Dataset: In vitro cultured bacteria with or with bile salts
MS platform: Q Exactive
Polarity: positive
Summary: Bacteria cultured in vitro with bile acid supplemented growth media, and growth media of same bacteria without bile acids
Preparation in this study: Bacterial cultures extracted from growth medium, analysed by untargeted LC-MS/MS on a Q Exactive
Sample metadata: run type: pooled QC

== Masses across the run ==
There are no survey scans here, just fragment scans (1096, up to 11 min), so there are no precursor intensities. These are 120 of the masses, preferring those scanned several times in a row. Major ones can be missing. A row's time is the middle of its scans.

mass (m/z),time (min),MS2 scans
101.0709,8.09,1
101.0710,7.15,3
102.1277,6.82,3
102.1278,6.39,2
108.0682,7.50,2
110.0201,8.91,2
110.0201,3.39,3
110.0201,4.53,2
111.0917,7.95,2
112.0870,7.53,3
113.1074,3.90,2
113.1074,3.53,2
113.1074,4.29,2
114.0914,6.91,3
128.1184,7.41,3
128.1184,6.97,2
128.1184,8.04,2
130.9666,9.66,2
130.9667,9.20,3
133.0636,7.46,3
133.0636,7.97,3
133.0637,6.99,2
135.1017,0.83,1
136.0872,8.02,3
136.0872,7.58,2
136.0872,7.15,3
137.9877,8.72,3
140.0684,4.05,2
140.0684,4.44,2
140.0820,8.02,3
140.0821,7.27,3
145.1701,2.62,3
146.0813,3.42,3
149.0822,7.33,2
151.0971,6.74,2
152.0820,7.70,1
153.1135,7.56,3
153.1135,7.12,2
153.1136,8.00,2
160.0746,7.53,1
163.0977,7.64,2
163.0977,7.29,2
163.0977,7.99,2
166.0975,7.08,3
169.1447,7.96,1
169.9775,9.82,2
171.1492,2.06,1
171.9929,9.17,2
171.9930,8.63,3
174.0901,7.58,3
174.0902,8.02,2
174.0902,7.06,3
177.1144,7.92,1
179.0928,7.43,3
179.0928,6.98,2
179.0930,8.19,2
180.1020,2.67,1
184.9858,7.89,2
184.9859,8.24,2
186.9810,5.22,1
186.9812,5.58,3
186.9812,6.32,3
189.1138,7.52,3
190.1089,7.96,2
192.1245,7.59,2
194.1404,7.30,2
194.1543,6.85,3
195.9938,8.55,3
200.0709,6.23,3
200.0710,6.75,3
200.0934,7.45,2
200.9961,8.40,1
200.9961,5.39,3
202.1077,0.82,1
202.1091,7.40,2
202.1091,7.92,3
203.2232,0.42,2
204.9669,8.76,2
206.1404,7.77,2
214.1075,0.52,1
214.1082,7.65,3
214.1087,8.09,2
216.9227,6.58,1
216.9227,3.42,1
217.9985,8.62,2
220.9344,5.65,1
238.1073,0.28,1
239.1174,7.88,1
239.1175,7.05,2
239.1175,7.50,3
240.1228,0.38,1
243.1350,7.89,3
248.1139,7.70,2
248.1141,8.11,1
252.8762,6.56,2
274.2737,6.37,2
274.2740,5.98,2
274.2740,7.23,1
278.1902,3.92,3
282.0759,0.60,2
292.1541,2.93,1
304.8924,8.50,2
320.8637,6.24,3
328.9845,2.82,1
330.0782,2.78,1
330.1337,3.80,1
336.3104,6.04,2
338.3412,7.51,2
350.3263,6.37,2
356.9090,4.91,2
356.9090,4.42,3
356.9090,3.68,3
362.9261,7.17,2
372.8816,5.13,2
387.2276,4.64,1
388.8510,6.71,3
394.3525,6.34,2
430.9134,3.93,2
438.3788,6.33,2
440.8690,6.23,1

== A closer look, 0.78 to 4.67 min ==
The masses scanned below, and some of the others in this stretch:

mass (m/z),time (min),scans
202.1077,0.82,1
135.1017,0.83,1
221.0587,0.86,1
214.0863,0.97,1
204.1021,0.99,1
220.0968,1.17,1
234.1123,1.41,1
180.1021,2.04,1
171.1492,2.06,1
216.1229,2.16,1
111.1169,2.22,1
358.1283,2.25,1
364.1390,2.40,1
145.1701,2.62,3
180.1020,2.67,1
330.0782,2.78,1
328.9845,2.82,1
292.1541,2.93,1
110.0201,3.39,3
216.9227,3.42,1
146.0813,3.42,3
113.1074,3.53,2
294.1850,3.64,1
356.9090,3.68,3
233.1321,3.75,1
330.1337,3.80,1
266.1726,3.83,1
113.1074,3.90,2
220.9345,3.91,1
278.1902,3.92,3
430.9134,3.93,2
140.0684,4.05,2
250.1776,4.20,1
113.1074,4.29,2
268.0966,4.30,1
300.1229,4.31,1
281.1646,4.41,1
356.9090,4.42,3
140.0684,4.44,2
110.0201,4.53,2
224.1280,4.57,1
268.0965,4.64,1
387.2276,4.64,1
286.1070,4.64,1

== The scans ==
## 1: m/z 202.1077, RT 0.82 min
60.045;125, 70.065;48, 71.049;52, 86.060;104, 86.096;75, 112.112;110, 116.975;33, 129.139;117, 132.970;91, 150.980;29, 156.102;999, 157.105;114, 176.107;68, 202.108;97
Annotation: Likely formula C9H15NO4 ([M+H]+, ion C9H16NO4+). Confidence 0.89. Class: Carboxylic acids and derivatives.
Chance of each structure for C9H15NO4 [M+H]+: 0.07 CC(C)C(=O)C(=O)NCCCC(=O)O (in silico); 0.07 CCC(C(=O)O)N1CCCC1C(=O)O; 0.05 CCCC(=O)C(=O)NCCCC(=O)O (in silico); 0.81 something else
Assigned peaks: 202.108: C9H16NO4+ precursor; 156.102: C8H14NO2+; 112.112: C7H14N+; 86.096: C5H12N+; 86.060: C4H8NO+; 71.049: C4H7O+; 70.065: C4H8N+; 60.045: C2H6NO+

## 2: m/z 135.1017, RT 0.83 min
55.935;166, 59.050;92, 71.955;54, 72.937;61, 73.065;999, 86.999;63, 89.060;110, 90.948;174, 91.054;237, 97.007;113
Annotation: [M+H]+ of C6H14O3, probably 2-(2-Ethoxyethoxy)ethanol, CCOCCOCCO. Confidence 0.81. Class: Organooxygen compounds.
Chance of each structure for C6H14O3 [M+H]+: 0.81 2-(2-Ethoxyethoxy)ethanol, CCOCCOCCO; 0.19 something else
Assigned peaks: 89.060: C4H9O2+; 73.065: C4H9O+ (piece *CCOCC); 59.050: C3H7O+

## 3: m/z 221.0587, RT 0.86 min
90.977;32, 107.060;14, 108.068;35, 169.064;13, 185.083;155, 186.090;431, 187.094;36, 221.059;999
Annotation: Likely formula C10H9ClN4 ([M+H]+, ion C10H10ClN4+). Confidence 0.92.
Chance of each structure for C10H9ClN4 [M+H]+: 0.27 4-N-(5-chloropyrimidin-2-yl)benzene-1,4-diamine, Nc1ccc(Nc2ncc(Cl)cn2)cc1; 0.12 Nc1ccc(Nc2nccc(Cl)n2)cc1 (in silico); 0.03 4-N-(6-chloropyridazin-3-yl)benzene-1,4-diamine, Nc1ccc(Nc2ccc(Cl)nn2)cc1; 0.58 something else
Assigned peaks: 221.059: C10H10ClN4+ precursor; 186.090: C10H10N4+•; 185.083: C10H9N4+

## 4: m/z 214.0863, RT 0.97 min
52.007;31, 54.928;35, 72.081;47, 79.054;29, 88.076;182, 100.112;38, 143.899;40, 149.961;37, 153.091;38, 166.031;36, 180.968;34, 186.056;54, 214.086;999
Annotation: Precursor loses C2H4 to 186.056. Candidate ion formulas, none certain: C13H12NO2+, score 0.83. Assuming C13H12NO2+: fragment formulas: 186.056 C11H8NO2+, 79.054 C6H7+. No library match.

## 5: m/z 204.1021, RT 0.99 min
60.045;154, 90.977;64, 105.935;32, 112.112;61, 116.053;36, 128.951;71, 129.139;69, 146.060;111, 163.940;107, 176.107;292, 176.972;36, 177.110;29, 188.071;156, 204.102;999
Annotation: Ion formula probably C12H14NO2+. Confidence 0.67.
Assigned peaks: 204.102: C12H14NO2+ precursor; 188.071: C11H10NO2+; 176.107: C11H14NO+; 146.060: C9H8NO+; 60.045: C2H6NO+

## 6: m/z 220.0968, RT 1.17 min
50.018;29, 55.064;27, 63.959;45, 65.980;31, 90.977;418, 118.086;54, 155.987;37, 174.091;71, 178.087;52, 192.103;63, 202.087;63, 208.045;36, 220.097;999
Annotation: Ion formula probably C12H14NO3+.

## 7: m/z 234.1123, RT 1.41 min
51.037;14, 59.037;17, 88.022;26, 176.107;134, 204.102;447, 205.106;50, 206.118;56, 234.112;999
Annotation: Likely formula C13H15NO3 ([M+H]+, ion C13H16NO3+). Confidence 0.76.
Assigned peaks: 234.112: C13H16NO3+ precursor; 206.118: C12H16NO2+; 204.102: C12H14NO2+; 176.107: C11H14NO+

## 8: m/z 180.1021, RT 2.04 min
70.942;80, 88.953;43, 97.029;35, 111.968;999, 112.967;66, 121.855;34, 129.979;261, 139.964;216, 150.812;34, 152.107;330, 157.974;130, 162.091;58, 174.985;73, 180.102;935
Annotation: Likely formula C10H13NO2 ([M+H]+, ion C10H14NO2+). Much of the strong signal is not assigned to this ion.

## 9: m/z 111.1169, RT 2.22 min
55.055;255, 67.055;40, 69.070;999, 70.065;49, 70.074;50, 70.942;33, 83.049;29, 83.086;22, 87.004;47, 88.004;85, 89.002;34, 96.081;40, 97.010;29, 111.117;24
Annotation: Ion formula C8H15+; adduct and structure open. Confidence 0.99.
Assigned peaks: 111.117: C8H15+ precursor; 69.070: C5H9+; 55.055: C4H7+

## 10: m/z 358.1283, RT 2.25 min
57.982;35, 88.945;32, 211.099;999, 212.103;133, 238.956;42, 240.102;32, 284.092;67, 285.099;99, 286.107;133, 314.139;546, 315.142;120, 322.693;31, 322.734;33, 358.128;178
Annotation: C19H20NO6+ fits the precursor's mass; [M+H]+ of C19H19NO6. Structure not assigned.
Assigned peaks: 358.128: C19H20NO6+ precursor; 314.139: C18H20NO4+; 286.107: C16H16NO4+; 284.092: C16H14NO4+; 211.099: C14H13NO+•

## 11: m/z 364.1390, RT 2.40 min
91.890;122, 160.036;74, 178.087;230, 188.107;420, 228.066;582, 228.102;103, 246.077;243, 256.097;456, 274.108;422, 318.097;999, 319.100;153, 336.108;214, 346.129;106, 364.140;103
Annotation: Likely formula C18H21NO7 ([M+H]+, ion C18H22NO7+). Confidence 0.92.
Assigned peaks: 364.140: C18H22NO7+ precursor; 346.129: C18H20NO6+; 336.108: C16H18NO7+; 318.097: C16H16NO6+; 274.108: C15H16NO4+; 256.097: C15H14NO3+; 246.077: C13H12NO4+; 228.102: C14H14NO2+; 228.066: C13H10NO3+; 188.107: C12H14NO+; 178.087: C10H12NO2+

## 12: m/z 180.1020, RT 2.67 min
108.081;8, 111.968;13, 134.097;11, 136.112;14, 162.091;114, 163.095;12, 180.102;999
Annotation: Likely formula C10H13NO2 ([M+H]+, ion C10H14NO2+). Confidence 0.97.
Assigned peaks: 180.102: C10H14NO2+ precursor; 162.091: C10H12NO+; 136.112: C9H14N+; 134.097: C9H12N+; 108.081: C7H10N+

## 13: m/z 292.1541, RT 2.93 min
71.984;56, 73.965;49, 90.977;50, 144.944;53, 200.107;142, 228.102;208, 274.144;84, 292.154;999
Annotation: Ion formula C16H22NO4+; adduct and structure open. Confidence 0.97.
Chance of each structure for C16H21NO4 [M+H]+: 0.26 COC1OC(OC)C2C(c3c(C)cc(C)cc3C)=NOC12; 0.74 something else
Assigned peaks: 292.154: C16H22NO4+ precursor; 274.144: C16H20NO3+; 228.102: C14H14NO2+; 200.107: C13H14NO+

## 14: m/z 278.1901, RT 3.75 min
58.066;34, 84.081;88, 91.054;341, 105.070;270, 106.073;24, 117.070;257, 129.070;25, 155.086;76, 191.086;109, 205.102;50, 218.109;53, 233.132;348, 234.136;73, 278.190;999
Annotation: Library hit: Amitriptyline; C20H23N; [M+H]+; CN(C)CCC=C1c2ccccc2CCc2ccccc21. (Benzenoids / Dibenzocycloheptenes).
Assigned peaks: 278.190: C20H24N+ precursor; 233.132: C18H17+; 218.109: C17H14+•; 205.102: C16H13+ (piece *C=C1c2ccccc2CCc2ccccc21); 191.086: C15H11+; 155.086: C12H11+; 129.070: C10H9+; 117.070: C9H9+; 105.070: C8H9+; 91.054: C7H7+ benzyl/tropylium; 84.081: C5H10N+; 58.066: C3H8N+ dimethyliminium

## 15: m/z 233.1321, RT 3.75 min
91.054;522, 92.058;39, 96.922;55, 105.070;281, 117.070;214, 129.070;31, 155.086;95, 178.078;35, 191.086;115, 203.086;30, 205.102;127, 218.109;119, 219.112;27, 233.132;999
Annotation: Ion formula C18H17+; adduct and structure open. Confidence 1.00.
Assigned peaks: 233.132: C18H17+ precursor; 218.109: C17H14+•; 205.102: C16H13+; 203.086: C16H11+; 191.086: C15H11+; 155.086: C12H11+; 129.070: C10H9+; 117.070: C9H9+; 105.070: C8H9+; 91.054: C7H7+

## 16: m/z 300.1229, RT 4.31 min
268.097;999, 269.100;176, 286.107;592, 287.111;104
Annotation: Likely formula C17H17NO4 ([M+H]+, ion C17H18NO4+). Confidence 0.97. Class: Coumarins and derivatives.
Chance of each structure for C17H17NO4 [M+H]+: 0.20 COC(=O)c1cc2cc3c4c(c2oc1=O)CCCN4CCC3 (in silico); 0.80 something else
Assigned peaks: 286.107: C16H16NO4+; 268.097: C16H14NO3+

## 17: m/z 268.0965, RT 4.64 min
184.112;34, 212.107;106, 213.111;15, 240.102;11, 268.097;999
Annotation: Ion formula C16H14NO3+; adduct and structure open. Confidence 0.99. Class: Coumarins and derivatives. May be an in-source fragment.
Assigned peaks: 268.097: C16H14NO3+ precursor; 240.102: C15H14NO2+; 212.107: C14H14NO+; 184.112: C13H14N+

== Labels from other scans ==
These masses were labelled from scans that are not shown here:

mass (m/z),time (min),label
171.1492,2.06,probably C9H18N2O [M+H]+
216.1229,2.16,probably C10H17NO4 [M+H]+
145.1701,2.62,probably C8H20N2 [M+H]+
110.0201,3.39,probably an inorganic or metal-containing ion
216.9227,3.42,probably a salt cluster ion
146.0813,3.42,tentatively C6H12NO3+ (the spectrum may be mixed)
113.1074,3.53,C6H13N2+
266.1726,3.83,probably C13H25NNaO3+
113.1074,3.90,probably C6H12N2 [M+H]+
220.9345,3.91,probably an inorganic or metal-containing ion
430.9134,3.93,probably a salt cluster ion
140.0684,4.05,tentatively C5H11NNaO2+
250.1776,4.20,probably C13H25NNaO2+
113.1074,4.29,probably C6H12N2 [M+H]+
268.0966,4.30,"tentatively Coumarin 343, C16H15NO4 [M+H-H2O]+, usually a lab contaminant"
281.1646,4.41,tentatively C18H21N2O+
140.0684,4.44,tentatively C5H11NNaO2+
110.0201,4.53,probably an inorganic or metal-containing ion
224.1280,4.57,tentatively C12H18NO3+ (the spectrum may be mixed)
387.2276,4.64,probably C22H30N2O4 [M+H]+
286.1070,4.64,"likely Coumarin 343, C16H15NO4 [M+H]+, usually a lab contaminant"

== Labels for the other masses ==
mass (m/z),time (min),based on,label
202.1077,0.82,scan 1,probably C9H15NO4 [M+H]+
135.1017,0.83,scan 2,"likely 2-(2-Ethoxyethoxy)ethanol, C6H14O3 [M+H]+, usually a lab contaminant"
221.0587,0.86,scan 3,probably C10H9ClN4 [M+H]+
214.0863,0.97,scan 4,unknown
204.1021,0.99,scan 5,tentatively C12H14NO2+
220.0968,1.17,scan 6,tentatively C12H14NO3+
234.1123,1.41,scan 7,probably C13H15NO3 [M+H]+
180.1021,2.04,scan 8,probably C10H13NO2 [M+H]+ (the spectrum may be mixed)
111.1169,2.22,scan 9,C8H15+
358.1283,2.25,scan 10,probably C19H19NO6 [M+H]+
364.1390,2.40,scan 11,probably C18H21NO7 [M+H]+
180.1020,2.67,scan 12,probably C10H13NO2 [M+H]+
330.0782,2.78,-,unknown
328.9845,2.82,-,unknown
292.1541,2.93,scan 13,C16H22NO4+
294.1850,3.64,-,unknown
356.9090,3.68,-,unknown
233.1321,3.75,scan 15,C18H17+
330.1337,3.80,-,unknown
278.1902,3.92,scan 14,"putatively Amitriptyline, C20H23N [M+H]+"
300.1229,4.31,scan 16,probably C17H17NO4 [M+H]+
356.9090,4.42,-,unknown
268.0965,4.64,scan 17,C16H14NO3+